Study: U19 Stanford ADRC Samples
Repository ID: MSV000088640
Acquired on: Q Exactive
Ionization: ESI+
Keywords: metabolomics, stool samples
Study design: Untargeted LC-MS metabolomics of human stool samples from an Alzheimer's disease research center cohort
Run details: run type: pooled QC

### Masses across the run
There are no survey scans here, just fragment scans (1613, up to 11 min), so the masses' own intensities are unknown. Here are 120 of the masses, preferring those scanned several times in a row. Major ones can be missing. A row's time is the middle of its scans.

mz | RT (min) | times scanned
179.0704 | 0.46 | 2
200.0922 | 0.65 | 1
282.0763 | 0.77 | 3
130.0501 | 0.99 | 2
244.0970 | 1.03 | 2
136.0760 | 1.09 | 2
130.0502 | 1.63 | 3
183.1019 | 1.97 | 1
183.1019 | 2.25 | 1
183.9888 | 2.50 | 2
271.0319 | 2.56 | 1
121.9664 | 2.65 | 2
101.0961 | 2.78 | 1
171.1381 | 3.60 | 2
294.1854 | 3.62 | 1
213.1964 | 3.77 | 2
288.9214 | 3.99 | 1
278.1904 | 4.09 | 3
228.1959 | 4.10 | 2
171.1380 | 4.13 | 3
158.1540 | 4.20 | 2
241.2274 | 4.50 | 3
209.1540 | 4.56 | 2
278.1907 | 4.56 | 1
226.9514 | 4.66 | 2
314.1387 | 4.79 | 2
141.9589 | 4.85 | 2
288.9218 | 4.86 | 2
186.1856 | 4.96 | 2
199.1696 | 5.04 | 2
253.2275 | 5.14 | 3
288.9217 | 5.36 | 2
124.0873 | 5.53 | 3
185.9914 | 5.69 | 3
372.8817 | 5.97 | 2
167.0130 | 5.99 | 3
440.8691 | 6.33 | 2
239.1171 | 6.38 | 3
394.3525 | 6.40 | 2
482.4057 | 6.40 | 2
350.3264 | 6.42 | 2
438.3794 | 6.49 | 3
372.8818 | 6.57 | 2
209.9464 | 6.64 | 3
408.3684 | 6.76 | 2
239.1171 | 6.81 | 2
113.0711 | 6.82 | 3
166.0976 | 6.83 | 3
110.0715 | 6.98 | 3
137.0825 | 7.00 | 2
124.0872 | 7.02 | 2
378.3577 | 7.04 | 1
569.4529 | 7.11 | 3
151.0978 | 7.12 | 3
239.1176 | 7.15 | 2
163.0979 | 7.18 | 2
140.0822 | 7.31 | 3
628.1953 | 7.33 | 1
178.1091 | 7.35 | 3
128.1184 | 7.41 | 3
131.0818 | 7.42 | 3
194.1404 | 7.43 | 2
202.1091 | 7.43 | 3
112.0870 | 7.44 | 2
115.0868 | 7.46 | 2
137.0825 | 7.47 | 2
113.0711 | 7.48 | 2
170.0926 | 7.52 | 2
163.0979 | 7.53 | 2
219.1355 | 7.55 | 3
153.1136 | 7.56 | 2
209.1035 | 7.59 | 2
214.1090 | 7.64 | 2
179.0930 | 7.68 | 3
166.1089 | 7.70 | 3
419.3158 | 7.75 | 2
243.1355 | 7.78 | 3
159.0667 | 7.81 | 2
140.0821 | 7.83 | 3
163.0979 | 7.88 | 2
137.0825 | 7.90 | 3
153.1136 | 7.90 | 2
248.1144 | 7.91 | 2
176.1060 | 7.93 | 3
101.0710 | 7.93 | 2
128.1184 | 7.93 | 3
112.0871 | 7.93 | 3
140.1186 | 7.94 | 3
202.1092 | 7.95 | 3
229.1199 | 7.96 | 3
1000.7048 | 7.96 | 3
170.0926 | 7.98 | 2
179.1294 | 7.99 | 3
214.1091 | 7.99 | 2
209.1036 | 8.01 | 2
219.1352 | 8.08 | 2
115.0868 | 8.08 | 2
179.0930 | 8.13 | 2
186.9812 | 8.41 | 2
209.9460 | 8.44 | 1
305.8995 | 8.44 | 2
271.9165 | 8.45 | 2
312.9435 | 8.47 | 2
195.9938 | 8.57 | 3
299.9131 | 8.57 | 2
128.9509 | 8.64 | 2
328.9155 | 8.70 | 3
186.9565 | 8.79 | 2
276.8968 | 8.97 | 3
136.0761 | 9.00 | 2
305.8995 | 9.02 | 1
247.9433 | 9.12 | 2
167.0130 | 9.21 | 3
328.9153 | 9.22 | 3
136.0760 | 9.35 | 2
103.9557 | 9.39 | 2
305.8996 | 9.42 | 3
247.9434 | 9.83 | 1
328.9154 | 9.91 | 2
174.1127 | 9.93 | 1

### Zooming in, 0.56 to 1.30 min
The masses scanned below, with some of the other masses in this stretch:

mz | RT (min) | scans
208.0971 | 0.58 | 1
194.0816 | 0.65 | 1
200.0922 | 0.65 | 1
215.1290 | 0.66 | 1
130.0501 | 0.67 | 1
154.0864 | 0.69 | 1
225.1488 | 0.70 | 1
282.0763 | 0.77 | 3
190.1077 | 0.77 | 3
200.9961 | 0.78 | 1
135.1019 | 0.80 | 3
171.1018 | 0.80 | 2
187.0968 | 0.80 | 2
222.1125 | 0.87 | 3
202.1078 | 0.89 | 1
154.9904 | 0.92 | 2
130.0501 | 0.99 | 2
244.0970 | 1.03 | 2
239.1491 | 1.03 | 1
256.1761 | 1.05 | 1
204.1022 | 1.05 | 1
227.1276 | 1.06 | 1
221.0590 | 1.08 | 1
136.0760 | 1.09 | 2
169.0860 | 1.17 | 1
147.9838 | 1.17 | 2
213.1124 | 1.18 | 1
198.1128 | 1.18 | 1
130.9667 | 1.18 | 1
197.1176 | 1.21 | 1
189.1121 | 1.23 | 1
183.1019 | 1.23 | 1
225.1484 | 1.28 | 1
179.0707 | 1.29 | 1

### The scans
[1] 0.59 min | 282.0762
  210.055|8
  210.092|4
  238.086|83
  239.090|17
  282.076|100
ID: Ion C16H12NO4+, likely [M+H]+ of C16H11NO4; structure open. Confidence 0.82.
Assigned peaks:
  210.055 C13H8NO2+
  210.092 C14H12NO+
  238.086 C15H12NO2+
  282.076 C16H12NO4+ (precursor)

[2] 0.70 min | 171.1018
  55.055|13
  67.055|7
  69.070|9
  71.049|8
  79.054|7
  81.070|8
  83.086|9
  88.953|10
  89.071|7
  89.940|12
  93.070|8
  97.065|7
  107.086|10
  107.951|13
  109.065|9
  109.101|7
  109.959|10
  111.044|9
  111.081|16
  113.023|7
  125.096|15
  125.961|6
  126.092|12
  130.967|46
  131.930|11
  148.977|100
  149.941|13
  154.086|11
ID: Ion C9H15O3+, likely [M+H]+ of C9H14O3; structure open. Much of the strong signal is not assigned to this ion.

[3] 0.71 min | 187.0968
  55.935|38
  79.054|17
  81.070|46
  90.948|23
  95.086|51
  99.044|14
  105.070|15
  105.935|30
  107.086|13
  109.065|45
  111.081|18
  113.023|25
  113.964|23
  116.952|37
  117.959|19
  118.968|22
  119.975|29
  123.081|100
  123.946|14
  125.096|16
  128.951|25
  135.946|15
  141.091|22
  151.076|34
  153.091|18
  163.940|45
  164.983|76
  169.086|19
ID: The ion is C9H15O4+. Confidence 0.95.
Assigned peaks:
  79.054 C6H7+
  81.070 C6H9+
  95.086 C7H11+
  99.044 C5H7O2+
  105.070 C8H9+
  107.086 C8H11+
  109.065 C7H9O+
  111.081 C7H11O+
  113.023 C5H5O3+
  123.081 C8H11O+
  125.096 C8H13O+
  141.091 C8H13O2+
  151.076 C9H11O2+
  169.086 C9H13O3+

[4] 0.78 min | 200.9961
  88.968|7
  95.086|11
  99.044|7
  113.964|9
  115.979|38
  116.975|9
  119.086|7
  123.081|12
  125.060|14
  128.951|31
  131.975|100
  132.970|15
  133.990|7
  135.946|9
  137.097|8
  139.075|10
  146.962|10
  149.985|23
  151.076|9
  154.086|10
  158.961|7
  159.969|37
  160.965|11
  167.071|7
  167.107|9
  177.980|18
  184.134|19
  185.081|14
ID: Reads as inorganic or metal-containing ion. Confidence 0.80.

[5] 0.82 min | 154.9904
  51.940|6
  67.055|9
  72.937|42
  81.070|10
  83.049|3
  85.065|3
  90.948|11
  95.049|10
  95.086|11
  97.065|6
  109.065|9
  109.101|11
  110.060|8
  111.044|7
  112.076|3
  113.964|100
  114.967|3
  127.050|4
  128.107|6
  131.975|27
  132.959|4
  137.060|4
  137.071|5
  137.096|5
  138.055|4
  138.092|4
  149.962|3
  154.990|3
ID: Reads as iron adduct ion (FeC4H7N2O+). Confidence 0.96.

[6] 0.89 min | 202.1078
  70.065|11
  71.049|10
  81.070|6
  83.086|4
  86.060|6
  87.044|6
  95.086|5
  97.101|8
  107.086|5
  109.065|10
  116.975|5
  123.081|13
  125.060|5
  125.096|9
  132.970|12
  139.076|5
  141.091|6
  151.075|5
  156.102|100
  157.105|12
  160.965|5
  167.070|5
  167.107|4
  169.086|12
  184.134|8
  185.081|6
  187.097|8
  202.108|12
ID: The ion is C9H16NO4+. Confidence 0.99.
Assigned peaks:
  70.065 C4H8N+
  71.049 C4H7O+
  81.070 C6H9+
  83.086 C6H11+
  86.060 C4H8NO+
  87.044 C4H7O2+
  95.086 C7H11+
  97.101 C7H13+
  107.086 C8H11+
  109.065 C7H9O+
  123.081 C8H11O+
  125.060 C7H9O2+
  125.096 C8H13O+
  139.076 C8H11O2+
  141.091 C8H13O2+
  156.102 C8H14NO2+
  167.070 C9H11O3+
  185.081 C9H13O4+
  202.108 C9H16NO4+ (precursor)

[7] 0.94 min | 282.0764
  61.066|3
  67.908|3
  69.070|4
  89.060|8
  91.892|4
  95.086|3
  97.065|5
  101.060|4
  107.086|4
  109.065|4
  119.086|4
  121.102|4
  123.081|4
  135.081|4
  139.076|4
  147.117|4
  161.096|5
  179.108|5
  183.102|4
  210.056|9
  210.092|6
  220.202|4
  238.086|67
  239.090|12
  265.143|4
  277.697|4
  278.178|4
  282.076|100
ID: Best ion formula, uncertain: C16H12NO4+. Confidence 0.60.
Assigned peaks:
  210.056 C13H8NO2+
  210.092 C14H12NO+
  238.086 C15H12NO2+
  282.076 C16H12NO4+ (precursor)

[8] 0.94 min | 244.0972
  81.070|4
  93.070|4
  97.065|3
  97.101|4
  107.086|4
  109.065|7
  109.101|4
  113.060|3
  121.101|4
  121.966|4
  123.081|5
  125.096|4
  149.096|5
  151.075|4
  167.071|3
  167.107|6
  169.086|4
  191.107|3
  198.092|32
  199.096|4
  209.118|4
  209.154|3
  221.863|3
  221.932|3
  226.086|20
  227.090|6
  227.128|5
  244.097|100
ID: Ion C14H14NO3+, likely [M+H]+ of C14H13NO3; structure open. Confidence 0.90.
Assigned peaks:
  81.070 C6H9+
  93.070 C7H9+
  97.065 C6H9O+
  107.086 C8H11+
  109.065 C7H9O+
  113.060 C6H9O2+
  123.081 C8H11O+
  151.075 C9H11O2+
  167.071 C9H11O3+
  198.092 C13H12NO+
  226.086 C14H12NO2+
  244.097 C14H14NO3+ (precursor)

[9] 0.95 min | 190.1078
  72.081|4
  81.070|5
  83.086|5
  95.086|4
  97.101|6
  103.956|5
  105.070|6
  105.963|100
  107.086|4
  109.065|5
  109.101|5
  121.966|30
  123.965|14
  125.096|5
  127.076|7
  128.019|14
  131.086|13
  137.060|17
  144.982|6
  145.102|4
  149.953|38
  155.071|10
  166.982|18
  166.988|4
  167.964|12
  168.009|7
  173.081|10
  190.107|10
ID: Best ion formula, uncertain: C8H16NO4+. Much of the strong signal is not assigned to this ion.

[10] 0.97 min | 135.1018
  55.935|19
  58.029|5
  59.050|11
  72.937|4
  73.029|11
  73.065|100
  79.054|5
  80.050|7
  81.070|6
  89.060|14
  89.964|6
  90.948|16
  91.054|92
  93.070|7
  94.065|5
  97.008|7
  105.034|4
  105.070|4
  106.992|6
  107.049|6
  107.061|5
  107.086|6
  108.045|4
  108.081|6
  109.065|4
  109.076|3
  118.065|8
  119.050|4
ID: Ion C6H15O3+, likely [M+H]+ of C6H14O3; structure open. Confidence 0.93. Class: Organooxygen compounds.
Possible structures for C6H14O3 [M+H]+ (probability):
  2-(2-Ethoxyethoxy)ethanol, CCOCCOCCO: 0.61
  something else: 0.39
Assigned peaks:
  59.050 C3H7O+
  73.029 C3H5O2+
  73.065 C4H9O+
  81.070 C6H9+
  89.060 C4H9O2+

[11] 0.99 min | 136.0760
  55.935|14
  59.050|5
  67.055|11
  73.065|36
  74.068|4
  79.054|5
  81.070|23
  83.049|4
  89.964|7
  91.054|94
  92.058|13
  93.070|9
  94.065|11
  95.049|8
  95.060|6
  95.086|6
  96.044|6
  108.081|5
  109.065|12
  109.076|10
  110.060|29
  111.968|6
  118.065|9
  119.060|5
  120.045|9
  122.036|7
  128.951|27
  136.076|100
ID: The ion is C8H10NO+. Confidence 0.98.
Assigned peaks:
  59.050 C3H7O+
  67.055 C5H7+
  79.054 C6H7+
  81.070 C6H9+
  83.049 C5H7O+
  91.054 C7H7+
  93.070 C7H9+
  94.065 C6H8N+
  95.049 C6H7O+
  96.044 C5H6NO+
  108.081 C7H10N+
  109.065 C7H9O+
  110.060 C6H8NO+
  118.065 C8H8N+
  120.045 C7H6NO+
  136.076 C8H10NO+ (precursor)

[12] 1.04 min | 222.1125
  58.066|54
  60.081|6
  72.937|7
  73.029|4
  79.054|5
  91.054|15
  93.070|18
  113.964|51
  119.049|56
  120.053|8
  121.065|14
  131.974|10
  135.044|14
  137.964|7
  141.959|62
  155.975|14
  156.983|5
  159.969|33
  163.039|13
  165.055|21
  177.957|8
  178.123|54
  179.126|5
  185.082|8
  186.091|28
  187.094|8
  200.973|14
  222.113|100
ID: The ion is C12H16NO3+. Confidence 1.00.
Assigned peaks:
  58.066 C3H8N+
  60.081 C3H10N+
  73.029 C3H5O2+
  79.054 C6H7+
  91.054 C7H7+
  93.070 C7H9+
  119.049 C8H7O+
  121.065 C8H9O+
  135.044 C8H7O2+
  163.039 C9H7O3+
  165.055 C9H9O3+
  178.123 C11H16NO+
  186.091 C12H12NO+
  222.113 C12H16NO3+ (precursor)

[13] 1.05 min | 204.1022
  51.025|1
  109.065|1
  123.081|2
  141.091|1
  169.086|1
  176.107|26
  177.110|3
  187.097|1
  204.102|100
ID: Best ion formula, uncertain: C12H14NO2+. Confidence 0.67.
Assigned peaks:
  109.065 C7H9O+
  123.081 C8H11O+
  176.107 C11H14NO+
  204.102 C12H14NO2+ (precursor)

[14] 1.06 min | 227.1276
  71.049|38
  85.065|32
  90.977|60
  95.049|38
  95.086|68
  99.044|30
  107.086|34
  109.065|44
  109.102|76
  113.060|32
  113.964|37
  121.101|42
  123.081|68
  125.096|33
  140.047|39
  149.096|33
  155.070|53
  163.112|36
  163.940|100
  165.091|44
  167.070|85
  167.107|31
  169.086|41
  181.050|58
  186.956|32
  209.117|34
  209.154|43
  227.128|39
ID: Ion C12H19O4+, likely [M+H]+ of C12H18O4; structure open. Confidence 0.87.
Assigned peaks:
  71.049 C4H7O+
  85.065 C5H9O+
  95.049 C6H7O+
  95.086 C7H11+
  99.044 C5H7O2+
  107.086 C8H11+
  109.065 C7H9O+
  109.102 C8H13+
  113.060 C6H9O2+
  121.101 C9H13+
  123.081 C8H11O+
  125.096 C8H13O+
  140.047 C7H8O3+•
  149.096 C10H13O+
  155.070 C8H11O3+
  163.112 C11H15O+
  165.091 C10H13O2+
  167.070 C9H11O3+
  167.107 C10H15O2+
  169.086 C9H13O3+
  209.117 C12H17O3+
  227.128 C12H19O4+ (precursor)

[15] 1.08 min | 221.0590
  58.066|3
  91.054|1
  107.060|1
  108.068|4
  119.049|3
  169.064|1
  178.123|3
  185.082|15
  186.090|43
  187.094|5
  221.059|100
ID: Ion C10H10ClN4+, likely [M+H]+ of C10H9ClN4; structure open. Confidence 0.92.
Possible structures for C10H9ClN4 [M+H]+ (probability):
  4-N-(5-chloropyrimidin-2-yl)benzene-1,4-diamine, Nc1ccc(Nc2ncc(Cl)cn2)cc1: 0.27
  Nc1ccc(Nc2nccc(Cl)n2)cc1 (in silico): 0.12
  4-N-(6-chloropyridazin-3-yl)benzene-1,4-diamine, Nc1ccc(Nc2ccc(Cl)nn2)cc1: 0.03
  something else: 0.58
Assigned peaks:
  185.082 C10H9N4+
  186.090 C10H10N4+•
  221.059 C10H10ClN4+ (precursor)

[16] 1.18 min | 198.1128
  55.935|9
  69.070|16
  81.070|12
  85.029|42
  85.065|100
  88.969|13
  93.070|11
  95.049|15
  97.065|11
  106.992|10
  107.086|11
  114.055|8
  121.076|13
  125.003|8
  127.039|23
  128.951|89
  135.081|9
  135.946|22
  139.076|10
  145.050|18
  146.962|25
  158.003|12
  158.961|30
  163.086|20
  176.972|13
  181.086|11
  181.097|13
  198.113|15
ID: Precursor loses NH3 to 181.086, C5H7NO3 to 69.070. Fragments with one fitting formula: 139.076 C8H11O2+, 135.081 C9H11O+, 127.039 C6H7O3+, 121.076 C7H9N2+, 114.055 C5H8NO2+, 107.086 C8H11+, 97.065 C6H9O+, 95.049 C6H7O+, 93.070 C7H9+, 85.065 C5H9O+, 85.029 C4H5O2+, 81.070 C6H9+, 69.070 C5H9+.

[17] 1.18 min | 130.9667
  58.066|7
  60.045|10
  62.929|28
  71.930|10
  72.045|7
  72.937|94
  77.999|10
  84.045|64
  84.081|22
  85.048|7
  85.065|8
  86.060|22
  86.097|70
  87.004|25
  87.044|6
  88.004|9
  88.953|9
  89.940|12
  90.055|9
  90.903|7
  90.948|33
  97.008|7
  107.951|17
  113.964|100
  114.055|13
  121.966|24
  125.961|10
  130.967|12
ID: Reads as iron adduct ion (FeC2H5NO2+). Confidence 0.97.

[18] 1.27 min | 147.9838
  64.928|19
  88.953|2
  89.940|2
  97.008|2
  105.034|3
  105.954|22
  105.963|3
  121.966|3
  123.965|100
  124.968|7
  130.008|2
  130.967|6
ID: Reads as inorganic or metal-containing ion. Confidence 0.80.

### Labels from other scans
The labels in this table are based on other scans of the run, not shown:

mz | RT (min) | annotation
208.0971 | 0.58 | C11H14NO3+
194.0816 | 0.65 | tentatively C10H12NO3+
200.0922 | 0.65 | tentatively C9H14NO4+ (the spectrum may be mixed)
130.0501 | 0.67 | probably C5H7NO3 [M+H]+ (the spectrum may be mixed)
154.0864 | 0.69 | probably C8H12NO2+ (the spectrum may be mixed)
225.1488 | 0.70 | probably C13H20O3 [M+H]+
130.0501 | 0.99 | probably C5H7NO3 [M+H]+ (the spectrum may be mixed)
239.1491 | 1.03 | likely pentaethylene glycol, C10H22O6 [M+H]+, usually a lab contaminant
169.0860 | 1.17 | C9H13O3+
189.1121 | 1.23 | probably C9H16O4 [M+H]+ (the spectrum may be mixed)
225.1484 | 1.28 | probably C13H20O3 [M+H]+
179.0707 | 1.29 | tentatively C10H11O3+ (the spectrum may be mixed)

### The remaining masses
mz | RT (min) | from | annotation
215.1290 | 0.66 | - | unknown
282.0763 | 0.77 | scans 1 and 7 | probably C16H11NO4 [M+H]+
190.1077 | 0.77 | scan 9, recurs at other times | tentatively C8H16NO4+ (the spectrum may be mixed) (perhaps background, or a peak's tail)
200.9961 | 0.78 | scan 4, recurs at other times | probably an inorganic or metal-containing ion (perhaps background, or a peak's tail)
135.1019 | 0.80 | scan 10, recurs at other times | probably C6H14O3 [M+H]+ (perhaps background, or a peak's tail)
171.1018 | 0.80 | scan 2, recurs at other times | probably C9H14O3 [M+H]+ (the spectrum may be mixed) (perhaps background, or a peak's tail)
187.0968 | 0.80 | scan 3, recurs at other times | C9H15O4+ (perhaps background, or a peak's tail)
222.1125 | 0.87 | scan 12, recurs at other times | C12H16NO3+ (perhaps background, or a peak's tail)
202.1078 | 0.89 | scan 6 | C9H16NO4+
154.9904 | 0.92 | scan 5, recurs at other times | probably an iron adduct ion (perhaps background, or a peak's tail)
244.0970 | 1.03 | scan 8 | probably C14H13NO3 [M+H]+
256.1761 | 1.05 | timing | probably [M+NH4]+ of the molecule that gives 239.1491 (likely pentaethylene glycol), usually a lab contaminant
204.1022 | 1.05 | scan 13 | tentatively C12H14NO2+
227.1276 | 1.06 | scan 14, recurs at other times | probably C12H18O4 [M+H]+ (perhaps background, or a peak's tail)
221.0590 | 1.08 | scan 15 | probably C10H9ClN4 [M+H]+
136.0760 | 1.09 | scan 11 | C8H10NO+
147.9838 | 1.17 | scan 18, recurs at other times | probably an inorganic or metal-containing ion (perhaps background, or a peak's tail)
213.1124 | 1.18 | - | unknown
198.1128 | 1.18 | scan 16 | unknown
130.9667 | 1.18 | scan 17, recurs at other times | probably an iron adduct ion (perhaps background, or a peak's tail)
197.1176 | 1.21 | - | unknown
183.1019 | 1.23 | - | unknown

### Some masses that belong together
- At 1.03 min, 2 masses probably come from one molecule, likely pentaethylene glycol (C10H22O6), usually a lab contaminant: 239.1491 [M+H]+ and 256.1761 [M+NH4]+.